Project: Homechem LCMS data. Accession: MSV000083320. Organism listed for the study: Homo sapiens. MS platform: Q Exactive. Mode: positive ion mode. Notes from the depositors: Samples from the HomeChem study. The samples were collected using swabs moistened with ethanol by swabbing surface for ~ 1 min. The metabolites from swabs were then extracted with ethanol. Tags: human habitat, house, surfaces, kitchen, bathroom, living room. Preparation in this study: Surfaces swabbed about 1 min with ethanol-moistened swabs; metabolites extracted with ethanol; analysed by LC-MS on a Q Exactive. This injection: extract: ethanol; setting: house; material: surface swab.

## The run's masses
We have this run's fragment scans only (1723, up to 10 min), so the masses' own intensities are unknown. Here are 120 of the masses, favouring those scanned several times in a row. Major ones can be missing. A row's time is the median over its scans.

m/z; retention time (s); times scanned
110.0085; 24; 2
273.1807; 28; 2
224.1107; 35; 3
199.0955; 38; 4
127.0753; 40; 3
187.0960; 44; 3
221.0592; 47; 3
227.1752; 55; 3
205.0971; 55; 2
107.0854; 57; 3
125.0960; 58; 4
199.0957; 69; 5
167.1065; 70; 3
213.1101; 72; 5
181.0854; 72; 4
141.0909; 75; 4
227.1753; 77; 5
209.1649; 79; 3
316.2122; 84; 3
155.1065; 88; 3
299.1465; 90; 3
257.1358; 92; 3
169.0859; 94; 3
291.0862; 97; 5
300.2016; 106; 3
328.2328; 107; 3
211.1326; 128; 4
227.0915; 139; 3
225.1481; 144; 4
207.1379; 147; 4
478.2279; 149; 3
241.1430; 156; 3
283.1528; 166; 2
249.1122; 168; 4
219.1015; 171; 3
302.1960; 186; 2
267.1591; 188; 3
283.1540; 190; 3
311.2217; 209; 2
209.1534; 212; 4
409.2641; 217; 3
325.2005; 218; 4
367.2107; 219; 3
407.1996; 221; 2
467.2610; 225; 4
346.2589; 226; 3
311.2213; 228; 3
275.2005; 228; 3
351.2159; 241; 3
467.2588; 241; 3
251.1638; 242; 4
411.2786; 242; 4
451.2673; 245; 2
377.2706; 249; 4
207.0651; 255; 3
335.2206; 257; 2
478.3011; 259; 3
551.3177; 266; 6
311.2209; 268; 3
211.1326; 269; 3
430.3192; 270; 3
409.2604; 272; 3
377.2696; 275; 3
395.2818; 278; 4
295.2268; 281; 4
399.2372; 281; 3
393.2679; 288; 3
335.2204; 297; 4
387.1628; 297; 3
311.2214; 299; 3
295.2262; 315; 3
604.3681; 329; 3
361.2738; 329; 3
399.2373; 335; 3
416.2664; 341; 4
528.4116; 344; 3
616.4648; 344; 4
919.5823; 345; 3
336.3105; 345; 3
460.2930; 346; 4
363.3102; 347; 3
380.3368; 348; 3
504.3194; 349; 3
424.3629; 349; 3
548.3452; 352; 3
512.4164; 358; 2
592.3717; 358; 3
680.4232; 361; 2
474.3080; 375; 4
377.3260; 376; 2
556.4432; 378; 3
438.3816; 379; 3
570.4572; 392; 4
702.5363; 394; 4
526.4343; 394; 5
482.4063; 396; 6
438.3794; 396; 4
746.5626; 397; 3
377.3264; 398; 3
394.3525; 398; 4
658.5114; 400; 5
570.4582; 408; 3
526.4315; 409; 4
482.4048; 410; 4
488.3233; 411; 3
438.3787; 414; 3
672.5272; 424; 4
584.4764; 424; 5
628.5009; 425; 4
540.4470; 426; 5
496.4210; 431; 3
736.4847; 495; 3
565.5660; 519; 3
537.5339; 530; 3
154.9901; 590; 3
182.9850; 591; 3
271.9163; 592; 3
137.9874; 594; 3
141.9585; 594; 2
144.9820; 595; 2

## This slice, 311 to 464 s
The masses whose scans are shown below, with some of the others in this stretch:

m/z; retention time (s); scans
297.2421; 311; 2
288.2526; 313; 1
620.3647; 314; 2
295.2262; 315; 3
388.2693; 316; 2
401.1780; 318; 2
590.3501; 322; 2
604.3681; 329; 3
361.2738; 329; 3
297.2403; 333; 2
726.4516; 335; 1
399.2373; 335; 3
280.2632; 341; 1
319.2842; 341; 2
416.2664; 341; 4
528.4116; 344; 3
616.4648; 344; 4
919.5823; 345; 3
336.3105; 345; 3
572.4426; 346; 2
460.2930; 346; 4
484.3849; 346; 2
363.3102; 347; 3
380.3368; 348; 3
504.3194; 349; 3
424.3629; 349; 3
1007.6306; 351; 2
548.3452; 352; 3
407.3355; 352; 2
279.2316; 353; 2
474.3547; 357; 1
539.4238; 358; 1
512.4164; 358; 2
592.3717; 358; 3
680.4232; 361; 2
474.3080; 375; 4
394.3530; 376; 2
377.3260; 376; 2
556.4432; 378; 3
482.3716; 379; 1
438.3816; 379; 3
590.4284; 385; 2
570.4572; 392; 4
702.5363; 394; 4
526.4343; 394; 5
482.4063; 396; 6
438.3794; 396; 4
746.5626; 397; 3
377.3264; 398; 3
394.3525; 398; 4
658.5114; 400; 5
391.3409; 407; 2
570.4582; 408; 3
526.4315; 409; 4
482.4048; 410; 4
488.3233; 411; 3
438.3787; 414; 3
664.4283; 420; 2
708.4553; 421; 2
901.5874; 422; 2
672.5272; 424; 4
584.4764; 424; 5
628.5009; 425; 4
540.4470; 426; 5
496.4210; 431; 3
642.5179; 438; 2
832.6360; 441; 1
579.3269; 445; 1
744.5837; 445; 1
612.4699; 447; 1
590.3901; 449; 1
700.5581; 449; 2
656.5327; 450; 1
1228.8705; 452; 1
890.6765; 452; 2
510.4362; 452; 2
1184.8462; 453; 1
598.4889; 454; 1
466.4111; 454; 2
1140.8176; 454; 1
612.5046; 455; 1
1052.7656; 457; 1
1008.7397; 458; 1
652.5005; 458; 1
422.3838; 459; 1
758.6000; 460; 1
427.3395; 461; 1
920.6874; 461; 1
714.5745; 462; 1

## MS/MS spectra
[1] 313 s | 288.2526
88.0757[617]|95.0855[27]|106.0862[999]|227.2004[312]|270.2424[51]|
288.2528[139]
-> [M+H]+, C16H33NO3, CCCCCCCCCCCC(=O)N(CCO)CCO, Lauryl diethanolamide [level 2] The spectrum does not place double bonds or branches.
Peak assignments: 88.0757: C4H10NO+; 95.0855: C7H11+; 106.0862: C4H12NO2+; 227.2004: C14H27O2+ loss of C2H7NO; 270.2424: C16H32NO2+ loss of H2O; 288.2528: C16H34NO3+ (precursor)

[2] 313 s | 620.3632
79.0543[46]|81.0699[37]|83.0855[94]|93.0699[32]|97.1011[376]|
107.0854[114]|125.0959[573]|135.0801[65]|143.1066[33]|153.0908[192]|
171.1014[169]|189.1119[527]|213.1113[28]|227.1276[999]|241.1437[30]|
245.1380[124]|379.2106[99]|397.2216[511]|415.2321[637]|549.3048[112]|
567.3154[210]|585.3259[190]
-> Tentative composition C30H54NO12+.
Peak assignments: 79.0543: C6H7+; 83.0855: C6H11+; 97.1011: C7H13+; 107.0854: C8H11+; 125.0959: C8H13O+; 135.0801: C9H11O+; 153.0908: C9H13O2+; 171.1014: C9H15O3+; 189.1119: C9H17O4+; 227.1276: C12H19O4+; 245.1380: C12H21O5+; 397.2216: C21H33O7+; 415.2321: C21H35O8+; 549.3048: C30H45O9+; 567.3154: C30H47O10+ loss of 2 H2O + NH3; 585.3259: C30H49O11+ loss of H2O + NH3

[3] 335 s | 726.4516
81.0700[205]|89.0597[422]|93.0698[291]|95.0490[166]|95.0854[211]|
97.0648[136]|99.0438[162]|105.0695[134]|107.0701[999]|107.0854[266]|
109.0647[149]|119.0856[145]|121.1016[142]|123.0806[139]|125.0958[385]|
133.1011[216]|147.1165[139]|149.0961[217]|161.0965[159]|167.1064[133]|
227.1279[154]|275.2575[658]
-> Candidate ion formulas, none certain: C49H60NO4+, score 0.34. By mass alone: 149.0961 C10H13O+, 147.1165 C11H15+, 133.1011 C10H13+, 125.0958 C8H13O+, 123.0806 C8H11O+, 121.1016 C9H13+, 119.0856 C9H11+, 109.0647 C7H9O+, 107.0854 C8H11+, 107.0701 C4H11O3+, 105.0695 C8H9+, 99.0438 C5H7O2+, 97.0648 C6H9O+, 95.0854 C7H11+, 95.0490 C6H7O+, 93.0698 C7H9+, 89.0597 C4H9O2+, 81.0700 C6H9+.

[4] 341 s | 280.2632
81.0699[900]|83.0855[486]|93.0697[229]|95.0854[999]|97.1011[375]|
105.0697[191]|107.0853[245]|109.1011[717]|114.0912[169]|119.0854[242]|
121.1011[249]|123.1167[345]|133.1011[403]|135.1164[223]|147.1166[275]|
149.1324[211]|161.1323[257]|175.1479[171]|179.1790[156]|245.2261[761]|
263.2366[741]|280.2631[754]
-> Ion formula C18H34NO+; adduct and structure open. (p = 0.99). Likely class: Fatty Acyls.
Peak assignments: 81.0699: C6H9+; 83.0855: C6H11+; 93.0697: C7H9+; 95.0854: C7H11+; 97.1011: C7H13+; 105.0697: C8H9+; 107.0853: C8H11+; 109.1011: C8H13+; 114.0912: C6H12NO+; 119.0854: C9H11+; 121.1011: C9H13+; 123.1167: C9H15+; 133.1011: C10H13+; 135.1164: C10H15+; 147.1166: C11H15+; 149.1324: C11H17+; 179.1790: C13H23+; 245.2261: C18H29+ loss of H2O + NH3; 263.2366: C18H31O+ loss of NH3; 280.2631: C18H34NO+ (precursor)

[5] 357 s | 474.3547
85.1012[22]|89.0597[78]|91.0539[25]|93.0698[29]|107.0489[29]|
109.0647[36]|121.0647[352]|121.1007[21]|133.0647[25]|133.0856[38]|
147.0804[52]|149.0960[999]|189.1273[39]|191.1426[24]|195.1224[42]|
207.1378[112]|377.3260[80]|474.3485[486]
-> By mass alone: 149.0960 C10H13O+, 121.0647 C8H9O+, 89.0597 C4H9O2+.

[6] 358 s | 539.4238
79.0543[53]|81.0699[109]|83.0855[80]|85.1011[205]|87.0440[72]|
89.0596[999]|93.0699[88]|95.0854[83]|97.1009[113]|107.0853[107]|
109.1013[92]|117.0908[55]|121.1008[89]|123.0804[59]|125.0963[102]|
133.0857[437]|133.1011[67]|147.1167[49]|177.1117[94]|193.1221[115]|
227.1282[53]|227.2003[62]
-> Tentative composition C27H59N2O8+. Another ion of the same compound would help confirm this. (p = 0.76).
Peak assignments: 79.0543: C6H7+; 81.0699: C6H9+; 83.0855: C6H11+; 85.1011: C6H13+; 87.0440: C4H7O2+; 93.0699: C7H9+; 95.0854: C7H11+; 97.1009: C7H13+; 107.0853: C8H11+; 109.1013: C8H13+; 117.0908: C6H13O2+; 121.1008: C9H13+; 123.0804: C8H11O+; 125.0963: C8H13O+; 133.1011: C10H13+; 147.1167: C11H15+; 193.1221: C12H17O2+; 227.1282: C12H19O4+; 227.2003: C14H27O2+

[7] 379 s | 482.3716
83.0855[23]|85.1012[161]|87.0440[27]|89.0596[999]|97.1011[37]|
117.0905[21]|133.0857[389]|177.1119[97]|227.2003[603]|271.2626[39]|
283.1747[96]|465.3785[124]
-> By mass alone: 133.0857 C6H13O3+, 89.0596 C4H9O2+, 85.1012 C6H13+.

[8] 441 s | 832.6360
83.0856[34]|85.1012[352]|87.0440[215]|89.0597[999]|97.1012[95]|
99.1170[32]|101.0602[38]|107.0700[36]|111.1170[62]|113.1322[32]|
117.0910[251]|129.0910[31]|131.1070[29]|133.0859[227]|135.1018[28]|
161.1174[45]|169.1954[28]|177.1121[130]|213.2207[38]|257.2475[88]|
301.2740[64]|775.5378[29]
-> Tentatively CCCCCCCCCCCCCCCCOCCOCCOCCOCCOCCOCCOCCOCCOCCOCCOCCOCCOCCO or a related isomer (C42H86O14, [M+NH4]+). (p = 0.52). Likely class: Organooxygen compounds.
Peak assignments: 85.1012: C6H13+; 87.0440: C4H7O2+; 89.0597: C4H9O2+; 97.1012: C7H13+; 111.1170: C8H15+; 117.0910: C6H13O2+; 133.0859: C6H13O3+; 161.1174: C8H17O3+; 177.1121: C8H17O4+; 257.2475: C16H33O2+; 301.2740: C18H37O3+

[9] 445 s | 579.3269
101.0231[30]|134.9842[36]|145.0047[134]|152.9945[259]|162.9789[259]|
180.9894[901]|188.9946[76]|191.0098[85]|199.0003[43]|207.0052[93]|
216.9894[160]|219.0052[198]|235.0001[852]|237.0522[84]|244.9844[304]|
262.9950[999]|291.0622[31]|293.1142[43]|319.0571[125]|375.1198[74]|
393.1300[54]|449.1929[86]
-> Tentative composition C28H52O10P+. (p = 0.67).
Peak assignments: 145.0047: C5H6O3P+; 152.9945: C3H6O5P+; 162.9789: C4H4O5P+; 180.9894: C4H6O6P+; 188.9946: C6H6O5P+; 191.0098: C6H8O5P+; 199.0003: C4H8O7P+; 207.0052: C6H8O6P+; 216.9894: C7H6O6P+; 219.0052: C7H8O6P+; 235.0001: C7H8O7P+; 237.0522: C8H14O6P+; 244.9844: C8H6O7P+; 262.9950: C8H8O8P+; 293.1142: C12H22O6P+; 393.1300: C16H26O9P+; 449.1929: C20H34O9P+

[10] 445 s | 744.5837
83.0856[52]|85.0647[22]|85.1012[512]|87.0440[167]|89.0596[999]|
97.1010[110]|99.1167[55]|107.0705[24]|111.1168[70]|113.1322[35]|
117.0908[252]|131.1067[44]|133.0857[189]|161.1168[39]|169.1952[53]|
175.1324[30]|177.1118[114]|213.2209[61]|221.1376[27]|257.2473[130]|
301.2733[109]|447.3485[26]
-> Tentatively CCCCCCCCCCCCCCCCOCCOCCOCCOCCOCCOCCOCCOCCOCCOCCOCCO or a related isomer (C38H78O12, [M+NH4]+). (p = 0.52). Likely class: Organooxygen compounds.
Peak assignments: 83.0856: C6H11+; 85.1012: C6H13+; 87.0440: C4H7O2+; 89.0596: C4H9O2+; 97.1010: C7H13+; 99.1167: C7H15+; 111.1168: C8H15+; 117.0908: C6H13O2+; 131.1067: C7H15O2+; 133.0857: C6H13O3+; 169.1952: C12H25+; 177.1118: C8H17O4+; 213.2209: C14H29O+; 257.2473: C16H33O2+; 301.2733: C18H37O3+

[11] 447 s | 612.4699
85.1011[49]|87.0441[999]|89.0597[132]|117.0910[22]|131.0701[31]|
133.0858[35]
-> Tentative composition C31H66NO10+. A better scan would help confirm this. (p = 0.66).
Peak assignments: 85.1011: C6H13+; 87.0441: C4H7O2+; 89.0597: C4H9O2+

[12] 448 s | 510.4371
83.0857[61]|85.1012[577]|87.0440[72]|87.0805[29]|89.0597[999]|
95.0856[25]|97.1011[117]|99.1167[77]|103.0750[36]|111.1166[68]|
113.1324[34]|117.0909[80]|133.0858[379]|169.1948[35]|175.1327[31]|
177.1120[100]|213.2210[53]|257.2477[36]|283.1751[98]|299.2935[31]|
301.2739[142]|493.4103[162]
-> Tentatively CCCCCCCCCCCCCCCOCCOCCOCCOCCOCCOCCO or a related isomer (C27H56O7, [M+NH4]+). (p = 0.52).
Peak assignments: 83.0857: C6H11+; 85.1012: C6H13+; 87.0440: C4H7O2+; 97.1011: C7H13+; 99.1167: C7H15+; 111.1166: C8H15+; 117.0909: C6H13O2+; 213.2210: C14H29O+; 283.1751: C12H27O7+; 493.4103: C27H57O7+ loss of NH3

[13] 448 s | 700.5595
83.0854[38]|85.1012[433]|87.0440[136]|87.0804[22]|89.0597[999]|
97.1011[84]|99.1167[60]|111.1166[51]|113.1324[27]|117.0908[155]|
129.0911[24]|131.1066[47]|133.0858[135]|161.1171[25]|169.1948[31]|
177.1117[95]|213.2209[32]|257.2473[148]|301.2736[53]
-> Likely formula C36H74O11 ([M+NH4]+, ion C36H78NO11+). A better scan would help confirm this. (p = 0.89).
Peak assignments: 85.1012: C6H13+; 87.0440: C4H7O2+; 89.0597: C4H9O2+; 97.1011: C7H13+; 99.1167: C7H15+; 111.1166: C8H15+; 117.0908: C6H13O2+; 131.1066: C7H15O2+; 133.0858: C6H13O3+; 177.1117: C8H17O4+; 257.2473: C16H33O2+; 301.2736: C18H37O3+
Structure candidates for C36H74O11 [M+NH4]+, most likely first: CCCCCCCCCCCCCCCCOCCOCCOCCOCCOCCOCCOCCOCCOCCOCCO, p=41%; something else, p=59%

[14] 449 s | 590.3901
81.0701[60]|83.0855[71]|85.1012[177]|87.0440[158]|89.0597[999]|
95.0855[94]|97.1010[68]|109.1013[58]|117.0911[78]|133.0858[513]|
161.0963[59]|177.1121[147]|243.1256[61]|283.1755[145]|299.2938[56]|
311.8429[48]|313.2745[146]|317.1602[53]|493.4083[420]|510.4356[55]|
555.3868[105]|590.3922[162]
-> Tentative composition C30H56NO10+.
Peak assignments: 81.0701: C6H9+; 83.0855: C6H11+; 85.1012: C6H13+; 87.0440: C4H7O2+; 89.0597: C4H9O2+; 95.0855: C7H11+; 97.1010: C7H13+; 109.1013: C8H13+; 117.0911: C6H13O2+; 133.0858: C6H13O3+; 161.0963: C11H13O+; 177.1121: C8H17O4+; 283.1755: C12H27O7+; 299.2938: C19H39O2+; 313.2745: C19H37O3+; 317.1602: C15H25O7+; 590.3922: C30H56NO10+ (precursor)

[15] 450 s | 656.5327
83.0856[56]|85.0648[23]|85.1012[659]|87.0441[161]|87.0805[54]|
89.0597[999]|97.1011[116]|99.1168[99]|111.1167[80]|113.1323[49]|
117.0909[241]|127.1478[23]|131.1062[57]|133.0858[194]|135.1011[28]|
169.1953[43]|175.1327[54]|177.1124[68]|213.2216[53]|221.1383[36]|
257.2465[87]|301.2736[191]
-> Tentatively CCCCCCCCCCCCCCCCOCCOCCOCCOCCOCCOCCOCCOCCOCCO or a related isomer (C34H70O10, [M+NH4]+). (p = 0.52).
Peak assignments: 83.0856: C6H11+; 85.1012: C6H13+; 87.0441: C4H7O2+; 87.0805: C5H11O+; 97.1011: C7H13+; 99.1168: C7H15+; 111.1167: C8H15+; 113.1323: C8H17+; 117.0909: C6H13O2+; 131.1062: C7H15O2+; 169.1953: C12H25+; 175.1327: C9H19O3+; 213.2216: C14H29O+; 257.2465: C16H33O2+; 301.2736: C18H37O3+

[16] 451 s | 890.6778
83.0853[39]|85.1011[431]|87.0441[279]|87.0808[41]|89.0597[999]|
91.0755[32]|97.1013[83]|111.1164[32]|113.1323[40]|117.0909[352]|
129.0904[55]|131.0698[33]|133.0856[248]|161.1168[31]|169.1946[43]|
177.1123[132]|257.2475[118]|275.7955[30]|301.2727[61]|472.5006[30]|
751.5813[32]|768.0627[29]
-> Tentatively CCCCCCCCCCCCCCCCCOCCOCCOCCOCCOCCOCCOCCOCCOCCOCCOCCOCCOCCOCCO or a related isomer (C45H92O15, [M+NH4]+). (p = 0.52).
Peak assignments: 85.1011: C6H13+; 87.0441: C4H7O2+; 87.0808: C5H11O+; 89.0597: C4H9O2+; 97.1013: C7H13+; 117.0909: C6H13O2+; 129.0904: C7H13O2+; 133.0856: C6H13O3+; 169.1946: C12H25+; 177.1123: C8H17O4+; 257.2475: C16H33O2+; 301.2727: C18H37O3+

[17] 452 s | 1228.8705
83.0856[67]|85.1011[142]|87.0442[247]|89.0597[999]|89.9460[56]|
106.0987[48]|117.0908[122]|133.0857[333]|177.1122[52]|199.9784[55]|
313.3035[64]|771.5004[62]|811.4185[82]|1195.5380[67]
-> Likely formula C60H122O23 ([M+NH4]+, ion C60H126NO23+). (p = 0.72).
Peak assignments: 83.0856: C6H11+; 85.1011: C6H13+; 87.0442: C4H7O2+; 89.0597: C4H9O2+; 117.0908: C6H13O2+; 133.0857: C6H13O3+; 177.1122: C8H17O4+
Structure candidates for C60H122O23 [M+NH4]+, most likely first: CCCCCCCCCCCCCCCCOCCOCCOCCOCCOCCOCCOCCOCCOCCOCCOCCOCCOCCOCCOCCOCCOCCOCCOCCOCCOCCOCCO, p=34%; CCCCCCCCCCCCCCC(C)OCCOCCOCCOCCOCCOCCOCCOCCOCCOCCOCCOCCOCCOCCOCCOCCOCCOCCOCCOCCOCCOCCO (in silico), p=3%; something else, p=63%

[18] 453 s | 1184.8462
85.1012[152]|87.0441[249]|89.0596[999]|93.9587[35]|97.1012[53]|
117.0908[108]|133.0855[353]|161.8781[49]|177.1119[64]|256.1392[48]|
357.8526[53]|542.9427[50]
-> Likely formula C58H118O22 ([M+NH4]+, ion C58H122NO22+). (p = 0.72).
Peak assignments: 85.1012: C6H13+; 87.0441: C4H7O2+; 89.0596: C4H9O2+; 97.1012: C7H13+; 117.0908: C6H13O2+; 133.0855: C6H13O3+; 177.1119: C8H17O4+; 256.1392: C9H22NO7+
Structure candidates for C58H118O22 [M+NH4]+, most likely first: CCCCCCCCCCCCCCCCOCCOCCOCCOCCOCCOCCOCCOCCOCCOCCOCCOCCOCCOCCOCCOCCOCCOCCOCCOCCOCCO, p=21%; something else, p=79%

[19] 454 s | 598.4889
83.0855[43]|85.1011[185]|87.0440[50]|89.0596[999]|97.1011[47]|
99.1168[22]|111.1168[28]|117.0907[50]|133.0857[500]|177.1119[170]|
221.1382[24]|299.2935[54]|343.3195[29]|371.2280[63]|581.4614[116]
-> Tentatively CCCCCCCCCCCCCCCOCCOCCOCCOCCOCCOCCOCCOCCO or a related isomer (C31H64O9, [M+NH4]+). (p = 0.68).
Peak assignments: 83.0855: C6H11+; 85.1011: C6H13+; 87.0440: C4H7O2+; 97.1011: C7H13+; 117.0907: C6H13O2+; 299.2935: C19H39O2+; 371.2280: C16H35O9+; 581.4614: C31H65O9+ loss of NH3

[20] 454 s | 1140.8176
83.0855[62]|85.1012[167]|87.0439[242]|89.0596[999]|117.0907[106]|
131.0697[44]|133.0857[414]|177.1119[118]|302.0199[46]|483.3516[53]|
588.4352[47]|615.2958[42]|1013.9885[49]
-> Tentatively Polyethylene glycol cetyl ether, CCCCCCCCCCCCCCCCOCCOCCOCCOCCOCCOCCOCCOCCOCCOCCOCCOCCOCCOCCOCCOCCOCCOCCOCCOCCO or a related isomer (C56H114O21, [M+NH4]+). (p = 0.50).
Peak assignments: 83.0855: C6H11+; 85.1012: C6H13+; 87.0439: C4H7O2+; 89.0596: C4H9O2+; 117.0907: C6H13O2+; 131.0697: C6H11O3+; 133.0857: C6H13O3+; 177.1119: C8H17O4+; 483.3516: C24H51O9+
Structure candidates for C56H114O21 [M+NH4]+, most likely first: Polyethylene glycol cetyl ether, CCCCCCCCCCCCCCCCOCCOCCOCCOCCOCCOCCOCCOCCOCCOCCOCCOCCOCCOCCOCCOCCOCCOCCOCCOCCO, p=20%; something else, p=80%

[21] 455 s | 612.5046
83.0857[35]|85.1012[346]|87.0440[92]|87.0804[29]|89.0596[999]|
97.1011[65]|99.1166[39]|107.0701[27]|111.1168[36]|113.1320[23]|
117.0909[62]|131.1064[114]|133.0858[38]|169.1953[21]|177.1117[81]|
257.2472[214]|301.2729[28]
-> Tentatively CCCCCCCCCCCCCCCCOCCOCCOCCOCCOCCOCCOCCOCCO or a related isomer (C32H66O9, [M+NH4]+). (p = 0.52). Likely class: Organooxygen compounds.
Peak assignments: 85.1012: C6H13+; 87.0440: C4H7O2+; 97.1011: C7H13+; 117.0909: C6H13O2+; 131.1064: C7H15O2+; 257.2472: C16H33O2+

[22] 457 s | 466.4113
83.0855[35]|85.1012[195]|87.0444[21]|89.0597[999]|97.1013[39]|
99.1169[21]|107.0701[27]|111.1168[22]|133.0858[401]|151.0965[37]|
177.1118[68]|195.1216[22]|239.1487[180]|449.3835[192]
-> Tentatively CCCCCCCCCCCCCCCOCCOCCOCCOCCOCCO or a related isomer (C25H52O6, [M+NH4]+). (p = 0.54).
Peak assignments: 85.1012: C6H13+; 239.1487: C10H23O6+; 449.3835: C25H53O6+ loss of NH3

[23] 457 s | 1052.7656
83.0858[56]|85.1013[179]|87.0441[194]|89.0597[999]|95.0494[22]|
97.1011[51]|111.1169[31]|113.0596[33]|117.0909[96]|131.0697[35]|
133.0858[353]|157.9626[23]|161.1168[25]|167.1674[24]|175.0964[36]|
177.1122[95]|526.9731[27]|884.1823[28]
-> Tentatively CCCCCCCCCCCCCCCCOCCOCCOCCOCCOCCOCCOCCOCCOCCOCCOCCOCCOCCOCCOCCOCCOCCOCCO or a related isomer (C52H106O19, [M+NH4]+). (p = 0.68).
Peak assignments: 83.0858: C6H11+; 85.1013: C6H13+; 87.0441: C4H7O2+; 89.0597: C4H9O2+; 97.1011: C7H13+; 117.0909: C6H13O2+; 133.0858: C6H13O3+; 177.1122: C8H17O4+

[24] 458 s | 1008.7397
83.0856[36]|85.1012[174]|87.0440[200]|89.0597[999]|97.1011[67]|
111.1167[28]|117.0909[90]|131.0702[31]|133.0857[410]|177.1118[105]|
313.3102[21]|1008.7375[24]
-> Tentatively CCCCCCCCCCCCCCCCOCCOCCOCCOCCOCCOCCOCCOCCOCCOCCOCCOCCOCCOCCOCCOCCOCCO or a related isomer (C50H102O18, [M+NH4]+). (p = 0.52).
Peak assignments: 85.1012: C6H13+; 87.0440: C4H7O2+; 89.0597: C4H9O2+; 97.1011: C7H13+; 117.0909: C6H13O2+; 133.0857: C6H13O3+; 177.1118: C8H17O4+; 1008.7375: C50H106NO18+ (precursor)
Structure candidates for C50H102O18 [M+NH4]+, most likely first: CCCCCCCCCCCCCCCCOCCOCCOCCOCCOCCOCCOCCOCCOCCOCCOCCOCCOCCOCCOCCOCCOCCO, p=34%; something else, p=66%

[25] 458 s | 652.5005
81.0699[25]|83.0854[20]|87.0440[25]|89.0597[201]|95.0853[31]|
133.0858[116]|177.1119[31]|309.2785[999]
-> Tentatively CCCCCCCCC=CCCCCCCCC(=O)OCCOCCOCCOCCOCCOCCOCCOCCO or a related isomer (C34H66O10, [M+NH4]+). (p = 0.58). Likely class: Fatty Acyls.
Peak assignments: 309.2785: C20H37O2+

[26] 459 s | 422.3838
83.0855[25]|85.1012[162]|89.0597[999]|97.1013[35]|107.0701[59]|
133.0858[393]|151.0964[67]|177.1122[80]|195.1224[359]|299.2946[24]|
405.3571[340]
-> Tentatively 2-[2-[2-(2-pentadecoxyethoxy)ethoxy]ethoxy]ethanol, CCCCCCCCCCCCCCCOCCOCCOCCOCCO or a related isomer (C23H48O5, [M+NH4]+). (p = 0.52).
Peak assignments: 85.1012: C6H13+; 107.0701: C4H11O3+; 151.0964: C6H15O4+; 195.1224: C8H19O5+; 405.3571: C23H49O5+ loss of NH3

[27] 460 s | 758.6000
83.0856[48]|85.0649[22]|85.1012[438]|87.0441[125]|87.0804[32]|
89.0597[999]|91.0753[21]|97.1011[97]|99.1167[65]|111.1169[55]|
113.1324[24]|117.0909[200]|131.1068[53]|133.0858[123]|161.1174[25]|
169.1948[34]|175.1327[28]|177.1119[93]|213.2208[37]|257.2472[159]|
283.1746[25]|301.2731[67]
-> Tentatively CCCCCCCCCCCCCCCCCOCCOCCOCCOCCOCCOCCOCCOCCOCCOCCOCCO or a related isomer (C39H80O12, [M+NH4]+). (p = 0.52).
Peak assignments: 83.0856: C6H11+; 85.1012: C6H13+; 87.0441: C4H7O2+; 89.0597: C4H9O2+; 97.1011: C7H13+; 99.1167: C7H15+; 111.1169: C8H15+; 117.0909: C6H13O2+; 131.1068: C7H15O2+; 133.0858: C6H13O3+; 177.1119: C8H17O4+; 257.2472: C16H33O2+; 301.2731: C18H37O3+

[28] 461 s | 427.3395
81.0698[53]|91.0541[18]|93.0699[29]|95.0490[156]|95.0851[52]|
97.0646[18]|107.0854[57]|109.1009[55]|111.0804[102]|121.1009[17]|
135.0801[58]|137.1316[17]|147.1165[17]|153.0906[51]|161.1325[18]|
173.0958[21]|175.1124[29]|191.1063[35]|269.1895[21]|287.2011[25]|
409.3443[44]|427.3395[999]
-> Appears at about the same time as scan 26, and the two masses fit one molecule, C23H48O5, as [M+NH4]+ there and [M+Na]+ here. The ion is then C23H48NaO5+.
Peak assignments: 81.0698: C6H9+; 91.0541: C7H7+; 93.0699: C7H9+; 95.0490: C6H7O+; 95.0851: C7H11+; 97.0646: C6H9O+; 107.0854: C8H11+; 109.1009: C8H13+; 111.0804: C7H11O+; 121.1009: C9H13+; 135.0801: C9H11O+; 137.1316: C10H17+; 147.1165: C11H15+; 153.0906: C9H13O2+; 161.1325: C12H17+; 427.3395: C23H48NaO5+ (precursor)

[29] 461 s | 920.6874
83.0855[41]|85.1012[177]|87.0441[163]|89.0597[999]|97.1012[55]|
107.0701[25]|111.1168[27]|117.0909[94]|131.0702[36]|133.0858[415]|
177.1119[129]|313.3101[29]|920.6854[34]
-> Tentatively CCCCCCCCCCCCCCCCOCCOCCOCCOCCOCCOCCOCCOCCOCCOCCOCCOCCOCCOCCOCCO or a related isomer (C46H94O16, [M+NH4]+). (p = 0.51). Likely class: Organooxygen compounds.
Peak assignments: 83.0855: C6H11+; 85.1012: C6H13+; 87.0441: C4H7O2+; 89.0597: C4H9O2+; 97.1012: C7H13+; 117.0909: C6H13O2+; 133.0858: C6H13O3+; 177.1119: C8H17O4+; 920.6854: C46H98NO16+ (precursor)
Structure candidates for C46H94O16 [M+NH4]+, most likely first: CCCCCCCCCCCCCCCCOCCOCCOCCOCCOCCOCCOCCOCCOCCOCCOCCOCCOCCOCCOCCO, p=37%; something else, p=63%

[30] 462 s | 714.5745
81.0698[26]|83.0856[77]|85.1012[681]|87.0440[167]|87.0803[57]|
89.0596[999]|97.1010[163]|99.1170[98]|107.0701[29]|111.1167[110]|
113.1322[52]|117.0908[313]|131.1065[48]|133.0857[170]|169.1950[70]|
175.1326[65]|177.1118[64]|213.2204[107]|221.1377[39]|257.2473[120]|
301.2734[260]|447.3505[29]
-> Tentatively CCCCCCCCCCCCCCCCCOCCOCCOCCOCCOCCOCCOCCOCCOCCOCCO or a related isomer (C37H76O11, [M+NH4]+). (p = 0.52).
Peak assignments: 83.0856: C6H11+; 85.1012: C6H13+; 87.0440: C4H7O2+; 87.0803: C5H11O+; 97.1010: C7H13+; 99.1170: C7H15+; 111.1167: C8H15+; 113.1322: C8H17+; 117.0908: C6H13O2+; 131.1065: C7H15O2+; 169.1950: C12H25+; 175.1326: C9H19O3+; 213.2204: C14H29O+; 257.2473: C16H33O2+; 301.2734: C18H37O3+

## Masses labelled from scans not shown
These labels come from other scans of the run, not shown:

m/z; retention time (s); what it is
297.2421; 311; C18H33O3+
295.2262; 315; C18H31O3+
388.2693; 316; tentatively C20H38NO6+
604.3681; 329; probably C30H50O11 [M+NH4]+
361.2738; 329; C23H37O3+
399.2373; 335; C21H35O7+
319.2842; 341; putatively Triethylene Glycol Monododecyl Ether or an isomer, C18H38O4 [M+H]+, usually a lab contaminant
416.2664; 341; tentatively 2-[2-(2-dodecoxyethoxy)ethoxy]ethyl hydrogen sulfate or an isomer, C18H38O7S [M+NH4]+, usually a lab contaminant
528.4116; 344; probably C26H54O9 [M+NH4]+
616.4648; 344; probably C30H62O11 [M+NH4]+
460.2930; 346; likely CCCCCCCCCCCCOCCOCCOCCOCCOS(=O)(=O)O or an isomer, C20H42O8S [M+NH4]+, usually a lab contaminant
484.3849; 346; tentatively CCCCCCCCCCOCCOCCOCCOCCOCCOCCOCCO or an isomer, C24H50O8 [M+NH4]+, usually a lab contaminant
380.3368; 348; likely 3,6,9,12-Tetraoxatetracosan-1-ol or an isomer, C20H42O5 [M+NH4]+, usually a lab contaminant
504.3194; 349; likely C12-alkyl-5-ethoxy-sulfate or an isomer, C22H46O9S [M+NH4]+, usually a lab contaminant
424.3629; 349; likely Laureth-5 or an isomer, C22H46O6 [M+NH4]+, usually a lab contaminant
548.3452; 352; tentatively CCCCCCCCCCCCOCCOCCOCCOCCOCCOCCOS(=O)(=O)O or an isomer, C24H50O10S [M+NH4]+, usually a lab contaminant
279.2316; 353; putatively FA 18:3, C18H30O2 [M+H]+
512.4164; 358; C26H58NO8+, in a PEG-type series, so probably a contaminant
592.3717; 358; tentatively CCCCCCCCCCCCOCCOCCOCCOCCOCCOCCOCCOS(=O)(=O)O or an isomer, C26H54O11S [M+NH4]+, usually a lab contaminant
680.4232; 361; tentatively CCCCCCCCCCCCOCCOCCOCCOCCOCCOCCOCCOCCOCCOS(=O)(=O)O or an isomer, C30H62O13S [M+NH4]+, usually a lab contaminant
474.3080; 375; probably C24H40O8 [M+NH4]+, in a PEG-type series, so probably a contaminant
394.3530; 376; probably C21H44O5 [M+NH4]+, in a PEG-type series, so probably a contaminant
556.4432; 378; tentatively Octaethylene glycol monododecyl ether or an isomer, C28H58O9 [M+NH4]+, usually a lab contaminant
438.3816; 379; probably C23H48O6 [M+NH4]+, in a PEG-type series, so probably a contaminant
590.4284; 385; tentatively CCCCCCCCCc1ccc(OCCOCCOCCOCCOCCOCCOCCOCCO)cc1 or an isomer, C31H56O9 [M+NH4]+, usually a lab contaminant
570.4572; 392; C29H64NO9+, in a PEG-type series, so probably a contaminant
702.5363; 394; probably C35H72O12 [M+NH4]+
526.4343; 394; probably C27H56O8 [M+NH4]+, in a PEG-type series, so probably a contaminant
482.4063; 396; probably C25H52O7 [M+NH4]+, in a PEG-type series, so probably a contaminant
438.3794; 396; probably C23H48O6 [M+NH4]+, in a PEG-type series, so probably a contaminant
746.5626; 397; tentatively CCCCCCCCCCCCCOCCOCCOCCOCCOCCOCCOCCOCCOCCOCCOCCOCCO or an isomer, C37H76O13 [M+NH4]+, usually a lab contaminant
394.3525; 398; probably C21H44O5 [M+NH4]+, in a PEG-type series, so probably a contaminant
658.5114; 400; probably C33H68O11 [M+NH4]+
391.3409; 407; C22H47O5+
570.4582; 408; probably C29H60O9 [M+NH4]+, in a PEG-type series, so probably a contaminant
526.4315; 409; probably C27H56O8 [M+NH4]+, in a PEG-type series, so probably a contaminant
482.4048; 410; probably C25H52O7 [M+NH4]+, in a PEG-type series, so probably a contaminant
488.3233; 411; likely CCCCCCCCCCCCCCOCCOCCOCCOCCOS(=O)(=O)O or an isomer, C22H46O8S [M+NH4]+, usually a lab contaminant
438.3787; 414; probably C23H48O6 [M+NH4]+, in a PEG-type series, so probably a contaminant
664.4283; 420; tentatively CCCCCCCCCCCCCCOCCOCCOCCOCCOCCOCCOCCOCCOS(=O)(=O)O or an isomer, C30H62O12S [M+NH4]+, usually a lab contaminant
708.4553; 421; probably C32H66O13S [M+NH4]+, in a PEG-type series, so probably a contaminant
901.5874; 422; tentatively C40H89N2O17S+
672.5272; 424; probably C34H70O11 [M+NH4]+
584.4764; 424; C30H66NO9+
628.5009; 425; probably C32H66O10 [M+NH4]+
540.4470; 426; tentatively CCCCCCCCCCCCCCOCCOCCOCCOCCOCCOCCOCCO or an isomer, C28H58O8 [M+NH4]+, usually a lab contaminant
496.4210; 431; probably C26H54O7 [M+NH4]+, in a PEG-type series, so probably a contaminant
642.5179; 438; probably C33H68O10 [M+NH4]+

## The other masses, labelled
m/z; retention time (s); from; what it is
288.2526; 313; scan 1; putatively Lauryl diethanolamide or an isomer, C16H33NO3 [M+H]+, usually a lab contaminant
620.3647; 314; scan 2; tentatively C30H54NO12+
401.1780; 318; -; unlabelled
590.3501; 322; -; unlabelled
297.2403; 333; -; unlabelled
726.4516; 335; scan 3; unlabelled
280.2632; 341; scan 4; C18H34NO+
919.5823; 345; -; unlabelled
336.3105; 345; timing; probably [M+NH4]+ of the molecule that gives 319.2842 (putatively Triethylene Glycol Monododecyl Ether or an isomer), usually a lab contaminant
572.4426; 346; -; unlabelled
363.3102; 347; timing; probably [M+H]+ of the molecule that gives 380.3368 (likely 3,6,9,12-Tetraoxatetracosan-1-ol or an isomer), usually a lab contaminant
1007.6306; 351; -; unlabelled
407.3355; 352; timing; probably [M+H]+ of the molecule that gives 424.3629 (likely Laureth-5 or an isomer), usually a lab contaminant
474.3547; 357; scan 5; unlabelled
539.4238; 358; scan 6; tentatively C27H59N2O8+
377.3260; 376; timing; probably [M+H]+ of the molecule that gives 394.3530 (C21H44O5), in a PEG-type series, so probably a contaminant
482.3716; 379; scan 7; unlabelled
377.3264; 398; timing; probably [M+H]+ of the molecule that gives 394.3525 (C21H44O5), in a PEG-type series, so probably a contaminant
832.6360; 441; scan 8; tentatively CCCCCCCCCCCCCCCCOCCOCCOCCOCCOCCOCCOCCOCCOCCOCCOCCOCCOCCO or an isomer, C42H86O14 [M+NH4]+, usually a lab contaminant
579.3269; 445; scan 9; tentatively C28H52O10P+
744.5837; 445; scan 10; tentatively CCCCCCCCCCCCCCCCOCCOCCOCCOCCOCCOCCOCCOCCOCCOCCOCCO or an isomer, C38H78O12 [M+NH4]+, usually a lab contaminant
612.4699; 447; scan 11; tentatively C31H66NO10+
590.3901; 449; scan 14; tentatively C30H56NO10+
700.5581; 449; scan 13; probably C36H74O11 [M+NH4]+, in a PEG-type series, so probably a contaminant
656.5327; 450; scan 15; tentatively CCCCCCCCCCCCCCCCOCCOCCOCCOCCOCCOCCOCCOCCOCCO or an isomer, C34H70O10 [M+NH4]+, usually a lab contaminant
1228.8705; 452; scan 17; probably C60H122O23 [M+NH4]+
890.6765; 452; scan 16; tentatively CCCCCCCCCCCCCCCCCOCCOCCOCCOCCOCCOCCOCCOCCOCCOCCOCCOCCOCCOCCO or an isomer, C45H92O15 [M+NH4]+, usually a lab contaminant
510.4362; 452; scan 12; tentatively CCCCCCCCCCCCCCCOCCOCCOCCOCCOCCOCCO or an isomer, C27H56O7 [M+NH4]+, usually a lab contaminant
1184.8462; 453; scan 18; probably C58H118O22 [M+NH4]+
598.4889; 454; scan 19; tentatively CCCCCCCCCCCCCCCOCCOCCOCCOCCOCCOCCOCCOCCO or an isomer, C31H64O9 [M+NH4]+, usually a lab contaminant
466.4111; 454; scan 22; tentatively CCCCCCCCCCCCCCCOCCOCCOCCOCCOCCO or an isomer, C25H52O6 [M+NH4]+, usually a lab contaminant
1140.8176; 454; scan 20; tentatively Polyethylene glycol cetyl ether or an isomer, C56H114O21 [M+NH4]+, usually a lab contaminant
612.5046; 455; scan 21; tentatively CCCCCCCCCCCCCCCCOCCOCCOCCOCCOCCOCCOCCOCCO or an isomer, C32H66O9 [M+NH4]+, usually a lab contaminant
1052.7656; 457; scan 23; tentatively CCCCCCCCCCCCCCCCOCCOCCOCCOCCOCCOCCOCCOCCOCCOCCOCCOCCOCCOCCOCCOCCOCCOCCO or an isomer, C52H106O19 [M+NH4]+, usually a lab contaminant
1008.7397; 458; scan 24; tentatively CCCCCCCCCCCCCCCCOCCOCCOCCOCCOCCOCCOCCOCCOCCOCCOCCOCCOCCOCCOCCOCCOCCO or an isomer, C50H102O18 [M+NH4]+, usually a lab contaminant
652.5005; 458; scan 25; tentatively CCCCCCCCC=CCCCCCCCC(=O)OCCOCCOCCOCCOCCOCCOCCOCCO or an isomer, C34H66O10 [M+NH4]+, usually a lab contaminant
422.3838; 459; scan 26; tentatively 2-[2-[2-(2-pentadecoxyethoxy)ethoxy]ethoxy]ethanol or an isomer, C23H48O5 [M+NH4]+, usually a lab contaminant
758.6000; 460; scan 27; tentatively CCCCCCCCCCCCCCCCCOCCOCCOCCOCCOCCOCCOCCOCCOCCOCCOCCO or an isomer, C39H80O12 [M+NH4]+, usually a lab contaminant
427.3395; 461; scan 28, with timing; probably [M+Na]+ of the molecule that gives 422.3838 (C23H48O5), usually a lab contaminant
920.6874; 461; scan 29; tentatively CCCCCCCCCCCCCCCCOCCOCCOCCOCCOCCOCCOCCOCCOCCOCCOCCOCCOCCOCCOCCO or an isomer, C46H94O16 [M+NH4]+, usually a lab contaminant
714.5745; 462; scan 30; tentatively CCCCCCCCCCCCCCCCCOCCOCCOCCOCCOCCOCCOCCOCCOCCOCCO or an isomer, C37H76O11 [M+NH4]+, usually a lab contaminant

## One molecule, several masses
- At 341 s, 2 masses probably come from one molecule, putatively Triethylene Glycol Monododecyl Ether or an isomer (C18H38O4), usually a lab contaminant: 319.2842 [M+H]+ and 336.3105 [M+NH4]+.
- At 348 s, 2 masses probably come from one molecule, likely 3,6,9,12-Tetraoxatetracosan-1-ol or an isomer (C20H42O5), usually a lab contaminant: 380.3368 [M+NH4]+ and 363.3102 [M+H]+.
- At 349 s, 2 masses probably come from one molecule, likely Laureth-5 or an isomer (C22H46O6), usually a lab contaminant: 424.3629 [M+NH4]+ and 407.3355 [M+H]+.
- At 376 s, 2 masses probably come from one molecule, C21H44O5, in a PEG-type series, so probably a contaminant: 394.3530 [M+NH4]+ and 377.3260 [M+H]+.
- At 398 s, 2 masses probably come from one molecule, C21H44O5, in a PEG-type series, so probably a contaminant: 394.3525 [M+NH4]+ and 377.3264 [M+H]+.
- At 459 s, 2 masses probably come from one molecule, tentatively 2-[2-[2-(2-pentadecoxyethoxy)ethoxy]ethoxy]ethanol or an isomer (C23H48O5), usually a lab contaminant: 422.3838 [M+NH4]+ and 427.3395 [M+Na]+.